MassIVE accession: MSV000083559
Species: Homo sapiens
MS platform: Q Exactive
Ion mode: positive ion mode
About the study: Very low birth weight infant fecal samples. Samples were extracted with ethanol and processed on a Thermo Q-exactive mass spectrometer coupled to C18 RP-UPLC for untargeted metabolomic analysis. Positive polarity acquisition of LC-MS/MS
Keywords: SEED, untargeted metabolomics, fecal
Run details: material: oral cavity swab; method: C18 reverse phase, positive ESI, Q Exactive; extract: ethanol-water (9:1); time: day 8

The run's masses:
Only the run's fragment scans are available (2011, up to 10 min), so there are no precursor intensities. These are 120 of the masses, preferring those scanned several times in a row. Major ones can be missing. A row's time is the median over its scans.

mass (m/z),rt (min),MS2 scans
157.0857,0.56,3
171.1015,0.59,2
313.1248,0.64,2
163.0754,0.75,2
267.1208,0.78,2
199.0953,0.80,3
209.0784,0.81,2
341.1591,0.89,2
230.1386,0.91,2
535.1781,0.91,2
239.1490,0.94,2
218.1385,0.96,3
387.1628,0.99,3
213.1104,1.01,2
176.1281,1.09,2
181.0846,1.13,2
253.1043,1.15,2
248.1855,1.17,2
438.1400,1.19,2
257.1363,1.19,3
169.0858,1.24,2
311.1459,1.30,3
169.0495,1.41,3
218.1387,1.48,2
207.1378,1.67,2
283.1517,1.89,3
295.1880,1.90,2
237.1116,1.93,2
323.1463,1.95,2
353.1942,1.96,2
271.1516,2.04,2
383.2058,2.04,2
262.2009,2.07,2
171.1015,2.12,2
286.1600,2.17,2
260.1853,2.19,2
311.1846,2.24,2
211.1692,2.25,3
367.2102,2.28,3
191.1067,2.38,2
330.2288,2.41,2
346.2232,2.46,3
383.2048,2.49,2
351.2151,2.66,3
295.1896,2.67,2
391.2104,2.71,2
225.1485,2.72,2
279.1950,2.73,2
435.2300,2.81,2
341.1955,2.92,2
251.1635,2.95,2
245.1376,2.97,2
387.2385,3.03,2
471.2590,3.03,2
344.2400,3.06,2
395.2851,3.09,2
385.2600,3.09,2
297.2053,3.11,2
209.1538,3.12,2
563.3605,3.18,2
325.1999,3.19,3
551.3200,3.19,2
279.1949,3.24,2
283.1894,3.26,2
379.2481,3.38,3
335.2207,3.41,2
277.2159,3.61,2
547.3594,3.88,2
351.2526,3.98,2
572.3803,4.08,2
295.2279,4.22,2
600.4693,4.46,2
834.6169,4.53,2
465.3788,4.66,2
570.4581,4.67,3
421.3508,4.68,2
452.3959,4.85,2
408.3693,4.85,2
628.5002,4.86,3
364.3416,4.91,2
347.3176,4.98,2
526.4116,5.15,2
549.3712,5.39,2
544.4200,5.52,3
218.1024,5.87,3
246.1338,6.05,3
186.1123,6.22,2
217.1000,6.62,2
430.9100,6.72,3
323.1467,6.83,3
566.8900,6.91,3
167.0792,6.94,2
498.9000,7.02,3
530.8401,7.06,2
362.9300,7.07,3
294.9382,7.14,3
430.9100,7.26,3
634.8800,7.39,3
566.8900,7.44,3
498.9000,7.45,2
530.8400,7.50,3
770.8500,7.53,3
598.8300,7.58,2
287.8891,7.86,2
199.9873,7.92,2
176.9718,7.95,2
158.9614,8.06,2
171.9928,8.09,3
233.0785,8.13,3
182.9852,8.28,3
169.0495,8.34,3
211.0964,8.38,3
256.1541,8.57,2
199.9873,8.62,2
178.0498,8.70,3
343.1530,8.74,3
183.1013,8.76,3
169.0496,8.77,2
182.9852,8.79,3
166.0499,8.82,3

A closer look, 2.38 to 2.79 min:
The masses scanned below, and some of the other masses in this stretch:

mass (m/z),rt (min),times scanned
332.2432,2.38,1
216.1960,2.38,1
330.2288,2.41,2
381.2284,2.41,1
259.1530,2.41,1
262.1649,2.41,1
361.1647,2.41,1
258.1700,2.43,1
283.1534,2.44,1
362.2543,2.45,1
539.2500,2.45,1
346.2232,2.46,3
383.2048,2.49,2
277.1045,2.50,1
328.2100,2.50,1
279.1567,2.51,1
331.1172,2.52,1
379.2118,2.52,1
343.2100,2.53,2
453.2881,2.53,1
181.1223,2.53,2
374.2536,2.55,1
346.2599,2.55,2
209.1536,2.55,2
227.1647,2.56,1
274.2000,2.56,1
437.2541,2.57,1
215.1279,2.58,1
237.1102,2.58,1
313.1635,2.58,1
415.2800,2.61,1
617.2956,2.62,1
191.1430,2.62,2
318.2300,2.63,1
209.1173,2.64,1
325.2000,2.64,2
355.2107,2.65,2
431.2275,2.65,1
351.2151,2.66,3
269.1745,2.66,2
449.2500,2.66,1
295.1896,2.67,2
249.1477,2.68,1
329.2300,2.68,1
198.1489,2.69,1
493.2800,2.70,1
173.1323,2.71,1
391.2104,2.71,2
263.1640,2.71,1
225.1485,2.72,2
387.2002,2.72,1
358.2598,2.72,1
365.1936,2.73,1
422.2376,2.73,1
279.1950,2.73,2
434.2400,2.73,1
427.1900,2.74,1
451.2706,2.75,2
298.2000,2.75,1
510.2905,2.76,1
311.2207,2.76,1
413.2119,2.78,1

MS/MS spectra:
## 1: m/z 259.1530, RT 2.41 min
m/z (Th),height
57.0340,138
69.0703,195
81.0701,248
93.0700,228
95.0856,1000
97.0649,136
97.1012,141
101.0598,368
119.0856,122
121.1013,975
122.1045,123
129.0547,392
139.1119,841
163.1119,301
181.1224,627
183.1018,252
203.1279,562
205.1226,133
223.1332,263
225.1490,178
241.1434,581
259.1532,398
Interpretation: Tentative composition C13H23O5+. (p = 0.81).
Assigned peaks:
- 259.1532 C13H23O5+ (precursor)
- 241.1434 C13H21O4+ (H2O lost)
- 223.1332 C13H19O3+ (2 H2O lost)
- 205.1226 C13H17O2+ (3 H2O lost)
- 203.1279 C10H19O4+ (C3H4O lost)
- 183.1018 C10H15O3+ (C3H8O2 lost)
- 181.1224 C11H17O2+ (C2H6O3 lost)
- 163.1119 C11H15O+
- 139.1119 C9H15O+
- 129.0547 C6H9O3+
- 119.0856 C9H11+
- 101.0598 C5H9O2+
- 97.1012 C7H13+
- 97.0649 C6H9O+
- 95.0856 C7H11+
- 93.0700 C7H9+
- 81.0701 C6H9+
- 69.0703 C5H9+
- 57.0340 C3H5O+

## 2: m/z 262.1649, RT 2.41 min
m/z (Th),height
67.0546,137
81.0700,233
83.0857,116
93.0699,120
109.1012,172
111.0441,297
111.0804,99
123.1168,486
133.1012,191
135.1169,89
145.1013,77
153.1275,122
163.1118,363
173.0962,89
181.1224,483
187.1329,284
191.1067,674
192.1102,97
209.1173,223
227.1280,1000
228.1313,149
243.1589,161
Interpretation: C12H24NO5+; most likely C12H20O5 as [M+NH4]+. No structure assigned. (p = 0.96).
Assigned peaks:
- 227.1280 C12H19O4+ (H2O + NH3 lost)
- 209.1173 C12H17O3+ (2 H2O + NH3 lost)
- 191.1067 C12H15O2+
- 187.1329 C10H19O3+ (C2H5NO2 lost)
- 181.1224 C11H17O2+
- 173.0962 C12H13O+
- 163.1118 C11H15O+
- 153.1275 C10H17O+
- 145.1013 C11H13+
- 135.1169 C10H15+
- 123.1168 C9H15+
- 111.0804 C7H11O+
- 111.0441 C6H7O2+
- 109.1012 C8H13+
- 93.0699 C7H9+
- 83.0857 C6H11+
- 81.0700 C6H9+
- 67.0546 C5H7+

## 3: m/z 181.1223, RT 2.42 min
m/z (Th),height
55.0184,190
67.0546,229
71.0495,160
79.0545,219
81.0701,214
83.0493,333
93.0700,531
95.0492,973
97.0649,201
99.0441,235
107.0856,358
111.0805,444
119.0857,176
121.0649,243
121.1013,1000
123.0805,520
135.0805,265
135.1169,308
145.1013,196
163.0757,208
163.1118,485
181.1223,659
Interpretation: Ion formula C11H17O2+; adduct and structure open. Possibly formed in the source. (p = 1.00).
Assigned peaks:
- 181.1223 C11H17O2+ (precursor)
- 163.1118 C11H15O+ (H2O lost)
- 145.1013 C11H13+ (2 H2O lost)
- 135.1169 C10H15+ (CH2O2 lost)
- 121.0649 C8H9O+ (C3H8O lost)
- 119.0857 C9H11+ (C2H6O2 lost)
- 111.0805 C7H11O+ (C4H6O lost)
- 107.0856 C8H11+ (C3H6O2 lost)
- 99.0441 C5H7O2+ (C6H10 lost)
- 97.0649 C6H9O+ (C5H8O lost)
- 95.0492 C6H7O+ (C5H10O lost)
- 93.0700 C7H9+ (C4H8O2 lost)
- 83.0493 C5H7O+ (C6H10O lost)
- 81.0701 C6H9+
- 79.0545 C6H7+
- 71.0495 C4H7O+
- 67.0546 C5H7+
- 55.0184 C3H3O+

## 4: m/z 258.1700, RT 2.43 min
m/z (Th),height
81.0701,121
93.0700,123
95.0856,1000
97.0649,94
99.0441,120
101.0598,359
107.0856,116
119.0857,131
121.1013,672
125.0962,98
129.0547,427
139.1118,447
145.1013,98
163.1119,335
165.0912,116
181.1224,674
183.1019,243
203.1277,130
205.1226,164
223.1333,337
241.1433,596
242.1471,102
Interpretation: Ion formula C13H24NO4+; adduct and structure open. (p = 1.00).
Assigned peaks:
- 241.1433 C13H21O4+ (NH3 lost)
- 223.1333 C13H19O3+ (H2O + NH3 lost)
- 205.1226 C13H17O2+ (2 H2O + NH3 lost)
- 203.1277 C10H19O4+ (C3H5N lost)
- 183.1019 C10H15O3+ (C3H9NO lost)
- 181.1224 C11H17O2+ (C2H7NO2 lost)
- 165.0912 C10H13O2+
- 163.1119 C11H15O+
- 145.1013 C11H13+
- 139.1118 C9H15O+
- 129.0547 C6H9O3+
- 119.0857 C9H11+
- 107.0856 C8H11+
- 101.0598 C5H9O2+
- 99.0441 C5H7O2+
- 97.0649 C6H9O+
- 95.0856 C7H11+
- 93.0700 C7H9+
- 81.0701 C6H9+

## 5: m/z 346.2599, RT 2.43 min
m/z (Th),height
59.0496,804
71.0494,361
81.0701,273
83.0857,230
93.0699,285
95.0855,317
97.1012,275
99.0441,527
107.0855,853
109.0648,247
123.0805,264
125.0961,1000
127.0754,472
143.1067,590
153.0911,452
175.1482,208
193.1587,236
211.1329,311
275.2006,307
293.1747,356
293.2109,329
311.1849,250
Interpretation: C18H36NO5+; most likely C18H32O5 as [M+NH4]+. No structure assigned. (p = 0.80).
Assigned peaks:
- 293.2109 C18H29O3+ (2 H2O + NH3 lost)
- 275.2006 C18H27O2+
- 175.1482 C13H19+
- 153.0911 C9H13O2+
- 143.1067 C8H15O2+
- 127.0754 C7H11O2+
- 109.0648 C7H9O+
- 107.0855 C8H11+
- 99.0441 C5H7O2+
- 97.1012 C7H13+
- 95.0855 C7H11+
- 93.0699 C7H9+
- 83.0857 C6H11+
- 81.0701 C6H9+
- 71.0494 C4H7O+
- 59.0496 C3H7O+

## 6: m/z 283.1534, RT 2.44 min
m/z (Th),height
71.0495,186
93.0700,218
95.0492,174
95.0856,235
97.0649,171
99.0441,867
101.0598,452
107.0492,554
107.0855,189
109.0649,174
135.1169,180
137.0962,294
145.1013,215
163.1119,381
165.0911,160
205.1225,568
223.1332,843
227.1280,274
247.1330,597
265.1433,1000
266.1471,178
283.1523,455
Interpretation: Ion formula C15H23O5+; adduct and structure open. (p = 1.00).
Assigned peaks:
- 283.1523 C15H23O5+ (precursor)
- 265.1433 C15H21O4+ (H2O lost)
- 247.1330 C15H19O3+ (2 H2O lost)
- 227.1280 C12H19O4+ (C3H4O lost)
- 223.1332 C13H19O3+ (C2H4O2 lost)
- 205.1225 C13H17O2+ (C2H6O3 lost)
- 165.0911 C10H13O2+
- 163.1119 C11H15O+
- 145.1013 C11H13+
- 137.0962 C9H13O+
- 135.1169 C10H15+
- 109.0649 C7H9O+
- 107.0855 C8H11+
- 107.0492 C7H7O+
- 101.0598 C5H9O2+
- 99.0441 C5H7O2+
- 97.0649 C6H9O+
- 95.0856 C7H11+
- 95.0492 C6H7O+
- 93.0700 C7H9+
- 71.0495 C4H7O+

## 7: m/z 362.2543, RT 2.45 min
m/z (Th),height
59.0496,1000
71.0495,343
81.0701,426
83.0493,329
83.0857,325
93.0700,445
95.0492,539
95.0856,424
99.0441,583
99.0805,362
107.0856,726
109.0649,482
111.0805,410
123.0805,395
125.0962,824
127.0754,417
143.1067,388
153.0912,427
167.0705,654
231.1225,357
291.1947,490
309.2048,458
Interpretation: C18H36NO6+; most likely C18H32O6 as [M+NH4]+. No structure assigned. (p = 0.99).
Structure candidates for C18H32O6 [M+NH4]+, most likely first:
- delta14-10-PhytoF, CCC(O)C=CC1OC(C(O)CCCCCCCC(=O)O)CC1O 6%
- delta14-9-PhytoF, CCC(O)C=CC(O)C1CC(O)C(CCCCCCCC(=O)O)O1 5%
- FA 18:2+4O, CCC(O)C1CC(O)C(C=CC(O)CCCCCCCC(=O)O)O1 4%
- none of these 85%
Assigned peaks:
- 309.2048 C18H29O4+ (2 H2O + NH3 lost)
- 291.1947 C18H27O3+
- 231.1225 C11H19O5+
- 167.0705 C9H11O3+
- 153.0912 C9H13O2+
- 143.1067 C8H15O2+
- 127.0754 C7H11O2+
- 111.0805 C7H11O+
- 109.0649 C7H9O+
- 107.0856 C8H11+
- 99.0805 C6H11O+
- 99.0441 C5H7O2+
- 95.0856 C7H11+
- 95.0492 C6H7O+
- 93.0700 C7H9+
- 83.0857 C6H11+
- 83.0493 C5H7O+
- 81.0701 C6H9+
- 71.0495 C4H7O+
- 59.0496 C3H7O+

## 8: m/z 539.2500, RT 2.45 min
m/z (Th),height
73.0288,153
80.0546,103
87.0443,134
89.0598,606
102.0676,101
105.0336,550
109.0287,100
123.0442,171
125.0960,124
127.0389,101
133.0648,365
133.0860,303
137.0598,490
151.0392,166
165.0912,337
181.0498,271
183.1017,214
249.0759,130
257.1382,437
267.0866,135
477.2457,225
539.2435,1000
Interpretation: Low-mass fragments fit 123.0442 C7H7O2+, 109.0287 C6H5O2+, 89.0598 C4H9O2+, 87.0443 C4H7O2+, 73.0288 C3H5O2+. Ranked ion formulas (unconfirmed): C27H39O11+, score 0.22. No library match.

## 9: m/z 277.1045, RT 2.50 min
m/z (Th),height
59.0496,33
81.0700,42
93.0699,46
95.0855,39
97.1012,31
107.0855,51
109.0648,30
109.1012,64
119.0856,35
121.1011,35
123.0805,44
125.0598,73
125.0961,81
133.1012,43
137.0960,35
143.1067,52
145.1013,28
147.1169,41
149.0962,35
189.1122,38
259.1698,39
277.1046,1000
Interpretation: C13H18NaO5+; most likely C13H18O5 as [M+Na]+. No structure assigned. (p = 0.94).
Assigned peaks:
- 277.1046 C13H18NaO5+ (precursor)
- 189.1122 C9H17O4+ (C4HNaO lost)
- 147.1169 C11H15+
- 145.1013 C11H13+
- 143.1067 C8H15O2+
- 137.0960 C9H13O+
- 125.0598 C7H9O2+
- 119.0856 C9H11+
- 109.1012 C8H13+
- 109.0648 C7H9O+
- 107.0855 C8H11+
- 97.1012 C7H13+
- 95.0855 C7H11+
- 93.0699 C7H9+
- 81.0700 C6H9+
- 59.0496 C3H7O+

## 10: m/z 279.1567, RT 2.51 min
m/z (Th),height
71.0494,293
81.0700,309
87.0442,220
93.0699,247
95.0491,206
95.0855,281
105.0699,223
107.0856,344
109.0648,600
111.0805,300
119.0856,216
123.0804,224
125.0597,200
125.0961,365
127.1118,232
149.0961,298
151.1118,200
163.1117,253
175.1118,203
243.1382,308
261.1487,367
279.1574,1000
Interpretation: Ion formula C14H24NaO4+; adduct and structure open. This ion alone may not settle the call. (p = 0.98).
Assigned peaks:
- 279.1574 C14H24NaO4+ (precursor)
- 175.1118 C12H15O+
- 163.1117 C11H15O+
- 151.1118 C10H15O+
- 127.1118 C8H15O+
- 125.0597 C7H9O2+
- 119.0856 C9H11+
- 111.0805 C7H11O+
- 109.0648 C7H9O+
- 107.0856 C8H11+
- 105.0699 C8H9+
- 95.0855 C7H11+
- 95.0491 C6H7O+
- 93.0699 C7H9+
- 87.0442 C4H7O2+
- 81.0700 C6H9+
- 71.0494 C4H7O+

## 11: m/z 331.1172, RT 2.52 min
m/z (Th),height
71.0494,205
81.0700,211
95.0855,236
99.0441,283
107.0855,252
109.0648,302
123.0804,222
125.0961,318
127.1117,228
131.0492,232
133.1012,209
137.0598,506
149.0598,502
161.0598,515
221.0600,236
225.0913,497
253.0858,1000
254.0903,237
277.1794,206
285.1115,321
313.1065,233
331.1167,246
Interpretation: C18H19O6+; most likely C18H18O6 as [M+H]+. No structure assigned. (p = 0.97).
Structure candidates for C18H18O6 [M+H]+, most likely first:
- Ficusal, COc1cc(C2Oc3c(OC)cc(C=O)cc3C2CO)ccc1O 9%
- 3,4-bis(4-hydroxy-3-methoxyphenyl)oxolan-2-one, COc1cc(C2COC(=O)C2c2ccc(O)c(OC)c2)ccc1O 4%
- none of these 87%
Assigned peaks:
- 331.1167 C18H19O6+ (precursor)
- 313.1065 C18H17O5+ (H2O lost)
- 285.1115 C17H17O4+ (CH2O2 lost)
- 253.0858 C16H13O3+ (C2H6O3 lost)
- 225.0913 C15H13O2+
- 221.0600 C15H9O2+
- 161.0598 C10H9O2+
- 149.0598 C9H9O2+
- 137.0598 C8H9O2+
- 131.0492 C9H7O+
- 109.0648 C7H9O+
- 107.0855 C8H11+
- 99.0441 C5H7O2+
- 95.0855 C7H11+
- 81.0700 C6H9+
- 71.0494 C4H7O+

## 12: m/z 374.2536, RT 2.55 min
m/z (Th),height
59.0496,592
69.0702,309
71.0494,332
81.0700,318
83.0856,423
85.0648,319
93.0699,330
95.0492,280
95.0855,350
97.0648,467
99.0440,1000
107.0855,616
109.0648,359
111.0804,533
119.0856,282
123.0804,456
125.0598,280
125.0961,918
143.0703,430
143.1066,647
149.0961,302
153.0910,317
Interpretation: C19H36NO6+; most likely C19H32O6 as [M+NH4]+. No structure assigned. (p = 0.93).
Assigned peaks:
- 153.0910 C9H13O2+
- 143.1066 C8H15O2+
- 143.0703 C7H11O3+
- 125.0598 C7H9O2+
- 119.0856 C9H11+
- 111.0804 C7H11O+
- 109.0648 C7H9O+
- 107.0855 C8H11+
- 99.0440 C5H7O2+
- 97.0648 C6H9O+
- 95.0855 C7H11+
- 95.0492 C6H7O+
- 93.0699 C7H9+
- 85.0648 C5H9O+
- 83.0856 C6H11+
- 81.0700 C6H9+
- 71.0494 C4H7O+
- 69.0702 C5H9+
- 59.0496 C3H7O+

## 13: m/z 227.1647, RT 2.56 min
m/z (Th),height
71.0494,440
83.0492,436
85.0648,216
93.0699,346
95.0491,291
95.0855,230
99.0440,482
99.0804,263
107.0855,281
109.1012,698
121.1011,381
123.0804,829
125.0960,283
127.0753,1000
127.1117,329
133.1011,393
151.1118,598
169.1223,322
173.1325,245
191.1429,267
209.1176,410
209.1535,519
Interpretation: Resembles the [M+H]+ spectrum of 7-methylidene-10-oxo-4-propan-2-ylundec-5-enoic acid (C=C(C=CC(CCC(=O)O)C(C)C)CCC(C)=O, m/z 253.1798); the precursor differs by -C2H2. Likely C13H22O3, observed as [M+H]+. Treat the relationship as a lead only.
Assigned peaks:
- 209.1535 C13H21O2+ (H2O lost)
- 191.1429 C13H19O+ (2 H2O lost)
- 173.1325 C13H17+ (3 H2O lost)
- 169.1223 C10H17O2+ (C3H6O lost)
- 151.1118 C10H15O+ (C3H8O2 lost)
- 127.1117 C8H15O+
- 127.0753 C7H11O2+
- 109.1012 C8H13+
- 107.0855 C8H11+
- 99.0440 C5H7O2+
- 95.0855 C7H11+
- 95.0491 C6H7O+
- 93.0699 C7H9+
- 85.0648 C5H9O+
- 83.0492 C5H7O+
- 71.0494 C4H7O+

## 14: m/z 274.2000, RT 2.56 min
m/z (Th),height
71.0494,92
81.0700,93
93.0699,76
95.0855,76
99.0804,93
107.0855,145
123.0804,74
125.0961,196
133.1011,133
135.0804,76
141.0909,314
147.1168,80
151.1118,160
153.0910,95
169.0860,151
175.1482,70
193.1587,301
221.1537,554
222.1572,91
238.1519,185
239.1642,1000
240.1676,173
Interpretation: Tentative composition C14H28NO4+. (p = 0.60).
Assigned peaks:
- 239.1642 C14H23O3+ (H2O + NH3 lost)
- 221.1537 C14H21O2+ (2 H2O + NH3 lost)
- 193.1587 C13H21O+
- 175.1482 C13H19+
- 147.1168 C11H15+
- 141.0909 C8H13O2+
- 107.0855 C8H11+
- 99.0804 C6H11O+
- 95.0855 C7H11+
- 93.0699 C7H9+
- 81.0700 C6H9+
- 71.0494 C4H7O+

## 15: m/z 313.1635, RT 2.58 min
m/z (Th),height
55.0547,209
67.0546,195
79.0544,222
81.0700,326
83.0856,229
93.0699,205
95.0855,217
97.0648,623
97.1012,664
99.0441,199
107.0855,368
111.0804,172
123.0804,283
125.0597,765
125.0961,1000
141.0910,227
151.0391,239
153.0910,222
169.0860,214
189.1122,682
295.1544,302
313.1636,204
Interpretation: Formula C16H24O6 ([M+H]+), rings plus double bonds: 5. No structure assigned.
Assigned peaks:
- 313.1636 C16H25O6+ (precursor)
- 295.1544 C16H23O5+ (H2O lost)
- 189.1122 C9H17O4+
- 169.0860 C9H13O3+
- 153.0910 C9H13O2+
- 151.0391 C8H7O3+
- 141.0910 C8H13O2+
- 125.0597 C7H9O2+
- 111.0804 C7H11O+
- 107.0855 C8H11+
- 99.0441 C5H7O2+
- 97.1012 C7H13+
- 97.0648 C6H9O+
- 95.0855 C7H11+
- 93.0699 C7H9+
- 83.0856 C6H11+
- 81.0700 C6H9+
- 79.0544 C6H7+
- 67.0546 C5H7+
- 55.0547 C4H7+

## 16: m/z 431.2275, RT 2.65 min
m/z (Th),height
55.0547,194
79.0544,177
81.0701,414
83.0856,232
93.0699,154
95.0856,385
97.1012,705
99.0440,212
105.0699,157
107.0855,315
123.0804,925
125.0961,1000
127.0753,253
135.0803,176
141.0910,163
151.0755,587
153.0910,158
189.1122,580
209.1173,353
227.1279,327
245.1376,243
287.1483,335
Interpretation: Ion formula C21H35O9+; adduct and structure open. (p = 0.97).
Assigned peaks:
- 287.1483 C14H23O6+
- 245.1376 C12H21O5+
- 227.1279 C12H19O4+
- 209.1173 C12H17O3+
- 189.1122 C9H17O4+
- 153.0910 C9H13O2+
- 151.0755 C9H11O2+
- 141.0910 C8H13O2+
- 127.0753 C7H11O2+
- 107.0855 C8H11+
- 105.0699 C8H9+
- 99.0440 C5H7O2+
- 97.1012 C7H13+
- 95.0856 C7H11+
- 93.0699 C7H9+
- 83.0856 C6H11+
- 81.0701 C6H9+
- 79.0544 C6H7+
- 55.0547 C4H7+

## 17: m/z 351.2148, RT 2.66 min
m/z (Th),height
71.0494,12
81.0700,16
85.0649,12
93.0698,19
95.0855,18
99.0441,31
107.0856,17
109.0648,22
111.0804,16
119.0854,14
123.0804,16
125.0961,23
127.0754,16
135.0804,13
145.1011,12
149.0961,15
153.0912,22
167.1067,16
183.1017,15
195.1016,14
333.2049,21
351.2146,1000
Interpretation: Ion formula C20H31O5+; adduct and structure open. (p = 1.00).
Assigned peaks:
- 351.2146 C20H31O5+ (precursor)
- 333.2049 C20H29O4+ (H2O lost)
- 195.1016 C11H15O3+
- 183.1017 C10H15O3+
- 167.1067 C10H15O2+
- 153.0912 C9H13O2+
- 145.1011 C11H13+
- 127.0754 C7H11O2+
- 119.0854 C9H11+
- 111.0804 C7H11O+
- 109.0648 C7H9O+
- 107.0856 C8H11+
- 99.0441 C5H7O2+
- 95.0855 C7H11+
- 93.0698 C7H9+
- 85.0649 C5H9O+
- 81.0700 C6H9+
- 71.0494 C4H7O+

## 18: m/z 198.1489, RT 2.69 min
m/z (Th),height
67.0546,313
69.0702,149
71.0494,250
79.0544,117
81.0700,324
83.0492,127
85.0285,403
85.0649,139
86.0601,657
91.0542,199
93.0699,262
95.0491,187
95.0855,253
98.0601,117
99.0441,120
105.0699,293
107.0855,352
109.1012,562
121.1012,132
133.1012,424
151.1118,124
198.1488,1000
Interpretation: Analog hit: 3-hydroxy-4-decenoic acid | CCCCCC=CC(O)CC(=O)O | [M+H-H2O]+ | delta +29.0265 | +CH3N. That gives C11H20NO2+. Treat the relationship as a lead only.
Assigned peaks:
- 198.1488 C11H20NO2+ (precursor)
- 151.1118 C10H15O+ (CH5NO lost)
- 109.1012 C8H13+ (C3H7NO2 lost)
- 107.0855 C8H11+ (C3H9NO2 lost)
- 105.0699 C8H9+
- 99.0441 C5H7O2+ (C6H13N lost)
- 98.0601 C5H8NO+
- 95.0855 C7H11+
- 95.0491 C6H7O+
- 93.0699 C7H9+
- 91.0542 C7H7+
- 86.0601 C4H8NO+
- 85.0649 C5H9O+
- 85.0285 C4H5O2+
- 83.0492 C5H7O+
- 81.0700 C6H9+
- 79.0544 C6H7+
- 71.0494 C4H7O+
- 69.0702 C5H9+
- 67.0546 C5H7+

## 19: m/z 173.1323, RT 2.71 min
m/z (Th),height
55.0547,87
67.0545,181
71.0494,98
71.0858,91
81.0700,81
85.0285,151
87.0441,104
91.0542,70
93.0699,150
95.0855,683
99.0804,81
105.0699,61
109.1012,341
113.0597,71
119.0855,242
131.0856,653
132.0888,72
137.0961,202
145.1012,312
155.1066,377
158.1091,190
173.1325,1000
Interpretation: Ion formula C13H17+; adduct and structure open. (p = 1.00).
Assigned peaks:
- 173.1325 C13H17+ (precursor)
- 158.1091 C12H14+•
- 145.1012 C11H13+ (C2H4 lost)
- 131.0856 C10H11+ (C3H6 lost)
- 119.0855 C9H11+ (C4H6 lost)
- 109.1012 C8H13+ (C5H4 lost)
- 105.0699 C8H9+ (C5H8 lost)
- 95.0855 C7H11+ (C6H6 lost)
- 93.0699 C7H9+ (C6H8 lost)
- 91.0542 C7H7+ (C6H10 lost)
- 81.0700 C6H9+ (C7H8 lost)
- 71.0858 C5H11+
- 67.0545 C5H7+
- 55.0547 C4H7+

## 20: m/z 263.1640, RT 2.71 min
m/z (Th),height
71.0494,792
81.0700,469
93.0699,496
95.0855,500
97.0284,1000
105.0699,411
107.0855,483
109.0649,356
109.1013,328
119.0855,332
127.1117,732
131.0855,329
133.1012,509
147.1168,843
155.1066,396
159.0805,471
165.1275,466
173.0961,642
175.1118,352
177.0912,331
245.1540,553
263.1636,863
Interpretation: Ion formula C16H23O3+; adduct and structure open. (p = 1.00).
Assigned peaks:
- 263.1636 C16H23O3+ (precursor)
- 245.1540 C16H21O2+ (H2O lost)
- 177.0912 C11H13O2+ (C5H10O lost)
- 175.1118 C12H15O+ (C4H8O2 lost)
- 173.0961 C12H13O+ (C4H10O2 lost)
- 165.1275 C11H17O+ (C5H6O2 lost)
- 159.0805 C11H11O+
- 155.1066 C9H15O2+
- 147.1168 C11H15+
- 131.0855 C10H11+
- 127.1117 C8H15O+
- 119.0855 C9H11+
- 109.1013 C8H13+
- 109.0649 C7H9O+
- 107.0855 C8H11+
- 105.0699 C8H9+
- 97.0284 C5H5O2+
- 95.0855 C7H11+
- 93.0699 C7H9+
- 81.0700 C6H9+
- 71.0494 C4H7O+

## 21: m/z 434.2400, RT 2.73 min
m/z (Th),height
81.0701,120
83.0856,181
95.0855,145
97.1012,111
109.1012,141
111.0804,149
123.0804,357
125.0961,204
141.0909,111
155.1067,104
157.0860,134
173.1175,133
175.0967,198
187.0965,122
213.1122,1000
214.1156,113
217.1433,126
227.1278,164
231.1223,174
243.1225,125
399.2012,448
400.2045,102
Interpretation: C20H36NO9+; most likely C20H32O9 as [M+NH4]+. No structure assigned. (p = 0.98).
Assigned peaks:
- 399.2012 C20H31O8+ (H2O + NH3 lost)
- 243.1225 C12H19O5+
- 231.1223 C11H19O5+
- 227.1278 C12H19O4+
- 217.1433 C11H21O4+
- 213.1122 C11H17O4+
- 187.0965 C9H15O4+
- 175.0967 C8H15O4+
- 173.1175 C9H17O3+
- 157.0860 C8H13O3+
- 155.1067 C9H15O2+
- 141.0909 C8H13O2+
- 111.0804 C7H11O+
- 109.1012 C8H13+
- 97.1012 C7H13+
- 95.0855 C7H11+
- 83.0856 C6H11+
- 81.0701 C6H9+

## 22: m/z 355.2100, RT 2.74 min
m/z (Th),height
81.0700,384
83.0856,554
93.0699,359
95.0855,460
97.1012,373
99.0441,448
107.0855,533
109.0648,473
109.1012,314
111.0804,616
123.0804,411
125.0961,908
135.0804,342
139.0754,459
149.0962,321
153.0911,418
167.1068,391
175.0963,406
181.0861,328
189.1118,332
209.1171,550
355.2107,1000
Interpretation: Tentative composition C19H31O6+. (p = 0.81).
Assigned peaks:
- 355.2107 C19H31O6+ (precursor)
- 209.1171 C12H17O3+
- 189.1118 C9H17O4+
- 181.0861 C10H13O3+
- 175.0963 C8H15O4+
- 167.1068 C10H15O2+
- 153.0911 C9H13O2+
- 139.0754 C8H11O2+
- 111.0804 C7H11O+
- 109.1012 C8H13+
- 109.0648 C7H9O+
- 107.0855 C8H11+
- 99.0441 C5H7O2+
- 97.1012 C7H13+
- 95.0855 C7H11+
- 93.0699 C7H9+
- 83.0856 C6H11+
- 81.0700 C6H9+

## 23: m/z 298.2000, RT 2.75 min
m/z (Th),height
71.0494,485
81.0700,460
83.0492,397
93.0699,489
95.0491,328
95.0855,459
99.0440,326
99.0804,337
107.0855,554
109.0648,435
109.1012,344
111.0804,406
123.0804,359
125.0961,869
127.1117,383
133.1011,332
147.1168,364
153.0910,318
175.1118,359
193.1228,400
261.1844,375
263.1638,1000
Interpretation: C16H28NO4+; most likely C16H24O4 as [M+NH4]+. No structure assigned. (p = 0.91).
Assigned peaks:
- 263.1638 C16H23O3+ (H2O + NH3 lost)
- 193.1228 C12H17O2+
- 153.0910 C9H13O2+
- 147.1168 C11H15+
- 127.1117 C8H15O+
- 111.0804 C7H11O+
- 109.1012 C8H13+
- 109.0648 C7H9O+
- 107.0855 C8H11+
- 99.0804 C6H11O+
- 99.0440 C5H7O2+
- 95.0855 C7H11+
- 95.0491 C6H7O+
- 93.0699 C7H9+
- 83.0492 C5H7O+
- 81.0700 C6H9+
- 71.0494 C4H7O+

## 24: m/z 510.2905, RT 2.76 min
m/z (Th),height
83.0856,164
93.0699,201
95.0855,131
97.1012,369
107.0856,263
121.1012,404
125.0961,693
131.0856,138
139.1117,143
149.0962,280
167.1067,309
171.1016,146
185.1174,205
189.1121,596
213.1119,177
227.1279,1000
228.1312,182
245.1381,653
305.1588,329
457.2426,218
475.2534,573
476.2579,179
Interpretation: C23H44NO11+; most likely C23H40O11 as [M+NH4]+. No structure assigned. (p = 1.00).
Assigned peaks:
- 475.2534 C23H39O10+ (H2O + NH3 lost)
- 457.2426 C23H37O9+ (2 H2O + NH3 lost)
- 305.1588 C14H25O7+
- 245.1381 C12H21O5+
- 227.1279 C12H19O4+
- 213.1119 C11H17O4+
- 189.1121 C9H17O4+
- 185.1174 C10H17O3+
- 171.1016 C9H15O3+
- 167.1067 C10H15O2+
- 139.1117 C9H15O+
- 131.0856 C10H11+
- 107.0856 C8H11+
- 97.1012 C7H13+
- 95.0855 C7H11+
- 93.0699 C7H9+
- 83.0856 C6H11+

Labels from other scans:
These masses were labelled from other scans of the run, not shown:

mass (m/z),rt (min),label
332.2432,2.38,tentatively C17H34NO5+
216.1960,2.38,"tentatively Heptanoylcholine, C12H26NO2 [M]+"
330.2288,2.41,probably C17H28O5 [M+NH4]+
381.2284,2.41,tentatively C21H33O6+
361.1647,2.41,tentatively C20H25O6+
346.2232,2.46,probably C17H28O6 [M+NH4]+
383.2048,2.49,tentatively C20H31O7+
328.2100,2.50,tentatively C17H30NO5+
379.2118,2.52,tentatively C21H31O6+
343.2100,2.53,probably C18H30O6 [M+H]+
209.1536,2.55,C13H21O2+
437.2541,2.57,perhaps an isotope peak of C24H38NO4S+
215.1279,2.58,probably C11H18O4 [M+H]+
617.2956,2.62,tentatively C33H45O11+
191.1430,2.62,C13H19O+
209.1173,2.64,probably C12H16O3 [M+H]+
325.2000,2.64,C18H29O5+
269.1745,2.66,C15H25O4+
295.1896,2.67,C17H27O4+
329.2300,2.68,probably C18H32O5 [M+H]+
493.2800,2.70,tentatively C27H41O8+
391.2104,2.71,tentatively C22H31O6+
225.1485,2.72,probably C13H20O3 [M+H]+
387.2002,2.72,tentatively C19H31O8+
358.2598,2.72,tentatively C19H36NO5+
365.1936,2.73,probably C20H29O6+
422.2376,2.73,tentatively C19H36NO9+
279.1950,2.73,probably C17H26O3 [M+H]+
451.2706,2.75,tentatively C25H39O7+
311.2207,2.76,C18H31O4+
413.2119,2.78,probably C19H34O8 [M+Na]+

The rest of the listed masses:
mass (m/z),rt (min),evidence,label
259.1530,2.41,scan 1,tentatively C13H23O5+
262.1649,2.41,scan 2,probably C12H20O5 [M+NH4]+
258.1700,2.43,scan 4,C13H24NO4+
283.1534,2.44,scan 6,C15H23O5+
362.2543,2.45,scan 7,probably C18H32O6 [M+NH4]+
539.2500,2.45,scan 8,unknown
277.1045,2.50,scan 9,probably C13H18O5 [M+Na]+
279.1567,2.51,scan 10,probably C14H24NaO4+
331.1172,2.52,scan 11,probably C18H18O6 [M+H]+
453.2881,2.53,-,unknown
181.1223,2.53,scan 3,C11H17O2+
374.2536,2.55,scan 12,probably C19H32O6 [M+NH4]+
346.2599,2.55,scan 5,probably C18H32O5 [M+NH4]+
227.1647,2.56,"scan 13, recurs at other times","probably C13H22O3 [M+H]+ (perhaps background, or a peak's tail)"
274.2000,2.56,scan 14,tentatively C14H28NO4+
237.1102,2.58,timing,probably [M+Na]+ of the molecule that gives 215.1279 (C11H18O4)
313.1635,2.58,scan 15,probably C16H24O6 [M+H]+
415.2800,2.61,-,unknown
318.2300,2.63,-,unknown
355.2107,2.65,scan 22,tentatively C19H31O6+
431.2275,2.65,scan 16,C21H35O9+
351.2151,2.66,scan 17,C20H31O5+
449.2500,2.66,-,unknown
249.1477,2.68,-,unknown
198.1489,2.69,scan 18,C11H20NO2+
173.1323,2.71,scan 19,C13H17+
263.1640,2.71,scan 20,C16H23O3+
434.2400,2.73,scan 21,probably C20H32O9 [M+NH4]+
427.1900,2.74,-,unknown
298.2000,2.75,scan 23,probably C16H24O4 [M+NH4]+
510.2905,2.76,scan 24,probably C23H40O11 [M+NH4]+

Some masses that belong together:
- At 2.58 min, 2 masses probably come from one molecule, C11H18O4: 215.1279 [M+H]+ and 237.1102 [M+Na]+.